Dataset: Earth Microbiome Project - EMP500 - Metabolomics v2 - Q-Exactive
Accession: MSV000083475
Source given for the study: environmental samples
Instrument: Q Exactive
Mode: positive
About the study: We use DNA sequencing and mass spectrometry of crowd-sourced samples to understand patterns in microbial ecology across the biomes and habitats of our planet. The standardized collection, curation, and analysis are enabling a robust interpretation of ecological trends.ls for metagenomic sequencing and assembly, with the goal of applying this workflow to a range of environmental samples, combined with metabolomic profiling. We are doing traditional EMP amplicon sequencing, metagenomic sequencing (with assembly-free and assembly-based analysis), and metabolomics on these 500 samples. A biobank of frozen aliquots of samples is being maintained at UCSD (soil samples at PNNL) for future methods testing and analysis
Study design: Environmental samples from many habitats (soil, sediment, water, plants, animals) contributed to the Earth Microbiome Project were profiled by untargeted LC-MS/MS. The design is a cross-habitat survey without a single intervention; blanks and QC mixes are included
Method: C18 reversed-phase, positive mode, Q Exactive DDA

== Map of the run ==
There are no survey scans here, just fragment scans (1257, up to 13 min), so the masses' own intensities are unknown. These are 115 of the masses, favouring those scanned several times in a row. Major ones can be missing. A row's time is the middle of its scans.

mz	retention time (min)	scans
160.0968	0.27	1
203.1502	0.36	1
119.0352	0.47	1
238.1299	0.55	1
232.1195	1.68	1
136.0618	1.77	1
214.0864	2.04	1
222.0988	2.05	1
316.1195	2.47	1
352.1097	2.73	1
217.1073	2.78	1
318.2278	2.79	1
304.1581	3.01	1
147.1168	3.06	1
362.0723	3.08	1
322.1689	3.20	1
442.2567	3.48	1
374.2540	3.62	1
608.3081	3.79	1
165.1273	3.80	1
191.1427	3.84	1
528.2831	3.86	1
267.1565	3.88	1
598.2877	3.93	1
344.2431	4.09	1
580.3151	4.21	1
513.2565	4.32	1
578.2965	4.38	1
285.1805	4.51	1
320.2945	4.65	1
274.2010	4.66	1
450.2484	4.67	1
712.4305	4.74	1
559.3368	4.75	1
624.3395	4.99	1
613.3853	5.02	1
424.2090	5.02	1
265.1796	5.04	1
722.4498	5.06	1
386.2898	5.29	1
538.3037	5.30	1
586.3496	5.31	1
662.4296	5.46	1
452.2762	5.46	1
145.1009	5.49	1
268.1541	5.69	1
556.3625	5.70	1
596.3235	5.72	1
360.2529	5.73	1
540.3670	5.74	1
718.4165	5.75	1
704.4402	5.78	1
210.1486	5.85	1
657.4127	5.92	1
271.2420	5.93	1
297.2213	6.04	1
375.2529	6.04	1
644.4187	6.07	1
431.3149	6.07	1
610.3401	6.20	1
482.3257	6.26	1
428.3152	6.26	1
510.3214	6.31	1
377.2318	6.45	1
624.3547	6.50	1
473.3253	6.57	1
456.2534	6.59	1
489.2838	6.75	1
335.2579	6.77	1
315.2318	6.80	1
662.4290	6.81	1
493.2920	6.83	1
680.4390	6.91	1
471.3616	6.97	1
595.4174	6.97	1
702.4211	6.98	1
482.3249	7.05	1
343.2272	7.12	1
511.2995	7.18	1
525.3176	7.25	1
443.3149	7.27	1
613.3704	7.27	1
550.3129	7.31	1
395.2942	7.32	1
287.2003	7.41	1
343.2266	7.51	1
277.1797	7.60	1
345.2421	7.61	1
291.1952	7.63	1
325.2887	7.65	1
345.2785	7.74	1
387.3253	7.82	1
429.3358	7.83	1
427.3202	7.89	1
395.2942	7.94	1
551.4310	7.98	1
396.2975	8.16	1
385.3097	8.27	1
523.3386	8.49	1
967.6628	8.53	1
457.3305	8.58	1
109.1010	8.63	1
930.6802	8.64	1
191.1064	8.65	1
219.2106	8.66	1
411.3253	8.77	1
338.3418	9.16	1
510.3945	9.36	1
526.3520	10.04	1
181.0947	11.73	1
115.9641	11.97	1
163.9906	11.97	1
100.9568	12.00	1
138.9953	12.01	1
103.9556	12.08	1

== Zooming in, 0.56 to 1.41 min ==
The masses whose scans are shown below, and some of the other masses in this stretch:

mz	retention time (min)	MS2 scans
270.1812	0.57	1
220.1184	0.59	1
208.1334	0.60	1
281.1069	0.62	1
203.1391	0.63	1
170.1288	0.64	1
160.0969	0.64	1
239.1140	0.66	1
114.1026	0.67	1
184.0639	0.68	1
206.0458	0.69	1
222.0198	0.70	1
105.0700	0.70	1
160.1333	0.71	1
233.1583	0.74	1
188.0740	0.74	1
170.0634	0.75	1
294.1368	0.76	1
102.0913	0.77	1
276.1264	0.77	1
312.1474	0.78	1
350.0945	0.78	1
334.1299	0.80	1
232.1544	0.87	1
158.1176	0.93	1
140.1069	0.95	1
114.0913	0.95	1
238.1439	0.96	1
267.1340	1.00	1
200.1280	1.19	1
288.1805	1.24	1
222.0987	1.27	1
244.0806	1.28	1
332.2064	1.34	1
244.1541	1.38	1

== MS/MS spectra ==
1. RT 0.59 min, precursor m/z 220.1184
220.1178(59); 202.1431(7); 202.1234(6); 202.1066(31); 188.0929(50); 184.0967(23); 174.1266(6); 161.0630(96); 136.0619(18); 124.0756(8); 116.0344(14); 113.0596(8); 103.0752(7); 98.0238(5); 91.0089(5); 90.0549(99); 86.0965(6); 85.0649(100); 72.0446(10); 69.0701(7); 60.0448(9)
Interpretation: Assigned ions: 202.1066 C9H16NO4+, 90.0549 C3H8NO2+, 85.0649 C5H9O+. Likely formula C9H17NO5 ([M+H]+, ion C9H18NO5+). (p = 0.99).
Candidates for C9H17NO5 [M+H]+, with the chance of each:
19% pantothenic acid, CC(C)(CO)C(O)C(=O)NCCC(=O)O
4% 3-[(3,5-dihydroxy-3-methylpentanoyl)amino]propanoic acid, CC(O)(CCO)CC(=O)NCCC(=O)O
77% something else

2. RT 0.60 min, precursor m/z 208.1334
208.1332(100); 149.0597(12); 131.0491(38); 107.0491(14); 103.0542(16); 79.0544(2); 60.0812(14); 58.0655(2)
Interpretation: Fragments: 131.0491 C9H7O+, 103.0542 C8H7+. The ion is C12H18NO2+. (p = 1.00)

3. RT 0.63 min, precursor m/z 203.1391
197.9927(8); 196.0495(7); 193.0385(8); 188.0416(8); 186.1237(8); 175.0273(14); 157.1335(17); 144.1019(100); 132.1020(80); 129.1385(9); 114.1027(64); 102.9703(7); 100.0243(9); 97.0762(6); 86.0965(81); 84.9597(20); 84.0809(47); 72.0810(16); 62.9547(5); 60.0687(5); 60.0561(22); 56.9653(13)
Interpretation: Assigned ions: 157.1335 C8H17N2O+, 144.1019 C7H14NO2+, 132.1020 C6H14NO2+, 86.0965 C5H12N+, 84.0809 C5H10N+, 72.0810 C4H10N+. Likely formula C9H18N2O3 ([M+H]+, ion C9H19N2O3+). (p = 0.92). Likely class: Carboxylic acids and derivatives.
Candidates for C9H18N2O3 [M+H]+, with the chance of each:
39% Ala-Ile, CCC(C)C(NC(=O)C(C)N)C(=O)O
17% Ala-Leu, CC(C)CC(NC(=O)C(C)N)C(=O)O
44% something else

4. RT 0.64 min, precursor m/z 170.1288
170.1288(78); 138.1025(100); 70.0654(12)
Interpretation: Assigned product ions: 138.1025 C7H12N3+, 70.0654 C4H8N+. Likely formula C8H15N3O ([M+H]+, ion C8H16N3O+). (p = 0.91)

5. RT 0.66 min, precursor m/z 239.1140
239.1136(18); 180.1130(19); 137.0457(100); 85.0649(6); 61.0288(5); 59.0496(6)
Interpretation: Fragments: 180.1130 C9H14N3O+, 137.0457 C5H5N4O+, 85.0649 C5H9O+, 59.0496 C3H7O+. Likely formula C10H14N4O3 ([M+H]+, ion C10H15N4O3+). (p = 0.96). Likely class: Imidazopyrimidines.
Candidates for C10H14N4O3 [M+H]+, with the chance of each:
11% 9-[4-hydroxy-3-(hydroxymethyl)butyl]-1H-purin-6-one, O=c1[nH]cnc2c1ncn2CCC(CO)CO
5% 9-(4-hydroxy-3-methoxybutyl)-1H-purin-6-one, COC(CO)CCn1cnc2c(=O)[nH]cnc21
84% something else

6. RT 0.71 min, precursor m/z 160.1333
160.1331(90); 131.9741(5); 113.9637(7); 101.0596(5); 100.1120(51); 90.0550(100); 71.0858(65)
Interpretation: The ion is C8H18NO2+. (p = 1.00)

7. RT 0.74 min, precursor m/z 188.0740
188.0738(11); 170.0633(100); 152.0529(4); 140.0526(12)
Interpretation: Fragments: 170.0633 C8H12NOS+, 152.0529 C8H10NS+, 140.0526 C7H10NS+. Likely formula C8H13NO2S ([M+H]+, ion C8H14NO2S+). (p = 0.99) Likely class: Azoles.

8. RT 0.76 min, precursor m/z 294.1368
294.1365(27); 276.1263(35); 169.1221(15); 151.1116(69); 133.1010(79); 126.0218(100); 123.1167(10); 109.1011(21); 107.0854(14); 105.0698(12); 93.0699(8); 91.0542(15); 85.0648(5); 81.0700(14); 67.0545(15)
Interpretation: Losses from the precursor: H2O to 276.1263. Assigned ions: 276.1263 C12H22NO4S+, 151.1116 C10H15O+, 126.0218 C2H8NO3S+, 109.1011 C8H13+, 91.0542 C7H7+, 67.0545 C5H7+. A weak lead: FA 10:1;O amide of taurine, C12H23NO5S, [M+H]+. (p = 0.54)

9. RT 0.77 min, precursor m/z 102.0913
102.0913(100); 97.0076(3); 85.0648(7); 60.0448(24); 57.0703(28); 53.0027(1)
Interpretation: Peaks explained: 85.0648 C5H9O+, 60.0448 C2H6NO+, 57.0703 C4H9+. The ion is C5H12NO+. (p = 1.00)

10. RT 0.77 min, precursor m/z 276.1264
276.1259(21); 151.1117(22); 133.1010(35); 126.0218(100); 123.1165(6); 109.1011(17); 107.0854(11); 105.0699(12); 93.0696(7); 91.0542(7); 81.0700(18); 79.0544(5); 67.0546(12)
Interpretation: Comes out with scan 8, and together they fit one molecule, C12H23NO5S, as [M+H]+ there and [M+H-H2O]+ here. So this ion is probably C12H22NO4S+.

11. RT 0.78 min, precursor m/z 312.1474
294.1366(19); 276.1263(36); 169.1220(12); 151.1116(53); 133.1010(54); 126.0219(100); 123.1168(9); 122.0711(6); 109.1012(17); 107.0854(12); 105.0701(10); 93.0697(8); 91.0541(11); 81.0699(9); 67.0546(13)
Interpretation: Likely formula C12H25NO6S ([M+H]+, ion C12H26NO6S+). (p = 0.98) Likely class: Fatty Acyls.

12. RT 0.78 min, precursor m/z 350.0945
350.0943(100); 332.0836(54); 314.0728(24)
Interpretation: Losses from the precursor: H2O to 332.0836, 2 H2O to 314.0728. Candidate ion formulas, none certain: C20H17NO3P+, score 0.58; C21H17ClNO2+, score 0.39.

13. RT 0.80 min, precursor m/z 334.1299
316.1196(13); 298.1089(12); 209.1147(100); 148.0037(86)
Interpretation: Appears at about the same time as scan 11, and the two masses fit one molecule, C12H25NO6S, as [M+H]+ there and [M+Na]+ here. So this ion is probably C12H25NNaO6S+.

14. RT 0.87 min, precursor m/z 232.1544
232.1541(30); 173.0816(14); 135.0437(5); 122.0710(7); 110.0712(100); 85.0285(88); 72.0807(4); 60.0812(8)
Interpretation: Fragment formulas: 173.0816 C8H13O4+, 85.0285 C4H5O2+, 72.0807 C4H10N+, 60.0812 C3H10N+. Level 3: CAR 4:0 | C11H21NO4 | [M+H]+.

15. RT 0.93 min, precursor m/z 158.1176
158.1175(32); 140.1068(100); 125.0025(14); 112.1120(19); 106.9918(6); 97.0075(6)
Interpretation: Peaks explained: 140.1068 C8H14NO+, 112.1120 C7H14N+. Likely formula C8H15NO2 ([M+H]+, ion C8H16NO2+). (p = 0.87).
Candidates for C8H15NO2 [M+H]+, with the chance of each:
25% 1-[(2S)-2-hydroxypropyl]piperidin-2-one, CC(O)CN1CCCCC1=O
75% something else

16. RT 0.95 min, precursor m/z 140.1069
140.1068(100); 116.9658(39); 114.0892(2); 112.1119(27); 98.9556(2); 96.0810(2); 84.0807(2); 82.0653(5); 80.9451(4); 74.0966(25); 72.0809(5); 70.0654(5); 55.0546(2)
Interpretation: Losses from the precursor: CO to 112.1119. Fragment formulas: 112.1119 C7H14N+, 74.0966 C4H12N+. The ion is C8H14NO+. (p = 0.99)

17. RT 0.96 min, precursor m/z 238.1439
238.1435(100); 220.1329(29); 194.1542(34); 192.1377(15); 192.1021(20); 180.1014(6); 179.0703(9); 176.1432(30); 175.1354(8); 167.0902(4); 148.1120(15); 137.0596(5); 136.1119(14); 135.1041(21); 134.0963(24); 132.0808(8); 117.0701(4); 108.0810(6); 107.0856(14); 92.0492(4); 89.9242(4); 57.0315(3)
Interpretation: Assigned product ions: 220.1329 C13H18NO2+, 194.1542 C12H20NO+, 176.1432 C12H18N+. Likely formula C13H19NO3 ([M+H]+, ion C13H20NO3+). (p = 0.84)

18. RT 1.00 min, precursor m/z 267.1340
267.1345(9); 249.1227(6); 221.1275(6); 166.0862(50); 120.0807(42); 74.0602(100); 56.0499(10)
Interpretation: Assigned product ions: 249.1227 C13H17N2O3+, 221.1275 C12H17N2O2+, 166.0862 C9H12NO2+, 120.0807 C8H10N+, 74.0602 C3H8NO+, 56.0499 C3H6N+. Level 2: H-Thr-Phe-OH | C13H18N2O4 | [M+H]+ | CC(O)C(N)C(=O)NC(Cc1ccccc1)C(=O)O. Belongs to Organic acids and derivatives > Carboxylic acids and derivatives.

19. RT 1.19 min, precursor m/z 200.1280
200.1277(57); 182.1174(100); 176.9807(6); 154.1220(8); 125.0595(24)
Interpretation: Fragments: 182.1174 C10H16NO2+, 154.1220 C9H16NO+, 125.0595 C7H9O2+. The ion is C10H18NO3+. (p = 0.99)

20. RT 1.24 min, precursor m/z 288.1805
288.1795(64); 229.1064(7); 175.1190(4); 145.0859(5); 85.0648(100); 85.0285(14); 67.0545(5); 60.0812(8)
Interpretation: Peaks explained: 85.0648 C5H9O+, 85.0285 C4H5O2+, 60.0812 C3H10N+. The ion is C14H26NO5+. (p = 1.00)

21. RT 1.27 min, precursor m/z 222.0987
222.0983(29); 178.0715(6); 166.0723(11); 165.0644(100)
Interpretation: Likely formula C9H11N5O2 ([M+H]+, ion C9H12N5O2+). (p = 0.94)

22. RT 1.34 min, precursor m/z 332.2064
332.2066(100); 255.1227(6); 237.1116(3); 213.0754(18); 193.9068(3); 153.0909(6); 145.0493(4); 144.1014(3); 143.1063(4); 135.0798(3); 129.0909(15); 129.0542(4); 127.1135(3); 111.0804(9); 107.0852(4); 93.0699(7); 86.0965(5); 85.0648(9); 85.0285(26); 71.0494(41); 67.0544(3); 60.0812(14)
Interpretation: Peaks explained: 129.0909 C7H13O2+, 85.0285 C4H5O2+, 71.0494 C4H7O+, 60.0812 C3H10N+. Fragments are those of a acylcarnitine. Mass fits CAR 9:1;O2, C16H29NO6, as [M+H]+.

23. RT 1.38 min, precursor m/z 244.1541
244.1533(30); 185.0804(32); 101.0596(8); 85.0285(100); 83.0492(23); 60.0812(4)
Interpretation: The precursor loses C3H9N (trimethylamine) to 185.0804. Marker ions: 85.0285 acylcarnitine marker. CAR 5:1, C12H22NO4, [M]+ (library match).

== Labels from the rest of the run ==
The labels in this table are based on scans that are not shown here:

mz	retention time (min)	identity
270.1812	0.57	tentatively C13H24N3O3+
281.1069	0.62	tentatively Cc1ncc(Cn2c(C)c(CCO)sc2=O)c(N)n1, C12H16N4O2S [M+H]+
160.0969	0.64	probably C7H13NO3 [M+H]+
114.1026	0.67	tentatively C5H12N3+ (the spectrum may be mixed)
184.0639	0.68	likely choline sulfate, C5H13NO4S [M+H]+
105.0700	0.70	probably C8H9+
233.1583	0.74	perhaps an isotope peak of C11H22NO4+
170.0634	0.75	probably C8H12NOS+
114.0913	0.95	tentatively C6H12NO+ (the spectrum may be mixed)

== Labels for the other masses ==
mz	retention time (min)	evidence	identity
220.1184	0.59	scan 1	probably C9H17NO5 [M+H]+
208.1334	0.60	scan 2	C12H18NO2+
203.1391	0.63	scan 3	probably C9H18N2O3 [M+H]+
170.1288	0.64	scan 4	probably C8H15N3O [M+H]+
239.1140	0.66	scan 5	probably C10H14N4O3 [M+H]+
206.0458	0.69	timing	probably [M+Na]+ of the molecule that gives 184.0639 (likely choline sulfate)
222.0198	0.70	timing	probably [M+K]+ of the molecule that gives 184.0639 (likely choline sulfate)
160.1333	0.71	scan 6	C8H18NO2+
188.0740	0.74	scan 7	probably C8H13NO2S [M+H]+
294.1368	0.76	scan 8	tentatively FA 10:1;O amide of taurine, C12H23NO5S [M+H]+
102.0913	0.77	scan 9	C5H12NO+
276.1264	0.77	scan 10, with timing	probably [M+H-H2O]+ of the molecule that gives 294.1368 (tentatively FA 10:1;O amide of taurine)
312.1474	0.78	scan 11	probably C12H25NO6S [M+H]+
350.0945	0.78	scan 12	no label
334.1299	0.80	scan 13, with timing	probably [M+Na]+ of the molecule that gives 312.1474 (C12H25NO6S)
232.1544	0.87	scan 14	CAR 4:0, C11H21NO4 [M+H]+
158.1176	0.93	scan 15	probably C8H15NO2 [M+H]+
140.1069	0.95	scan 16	C8H14NO+
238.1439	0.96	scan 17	probably C13H19NO3 [M+H]+
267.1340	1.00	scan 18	putatively H-Thr-Phe-OH, C13H18N2O4 [M+H]+
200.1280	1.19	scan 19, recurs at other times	C10H18NO3+ (perhaps background, or a peak's tail)
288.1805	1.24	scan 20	C14H26NO5+
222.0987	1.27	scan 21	probably C9H11N5O2 [M+H]+
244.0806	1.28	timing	probably [M+Na]+ of the molecule that gives 222.0987 (C9H11N5O2)
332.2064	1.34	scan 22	CAR 9:1;O2, C16H29NO6 [M+H]+
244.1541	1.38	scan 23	putatively CAR 5:1, C12H22NO4 [M]+

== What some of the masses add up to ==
- At 0.68 min, 3 masses probably come from one molecule, likely choline sulfate (C5H13NO4S): 184.0639 [M+H]+, 206.0458 [M+Na]+ and 222.0198 [M+K]+.
- At 0.76 min, 2 masses probably come from one molecule, tentatively FA 10:1;O amide of taurine (C12H23NO5S): 294.1368 [M+H]+ and 276.1264 [M+H-H2O]+.
- At 0.78 min, 2 masses probably come from one molecule, C12H25NO6S: 312.1474 [M+H]+ and 334.1299 [M+Na]+.
- At 1.27 min, 2 masses probably come from one molecule, C9H11N5O2: 222.0987 [M+H]+ and 244.0806 [M+Na]+.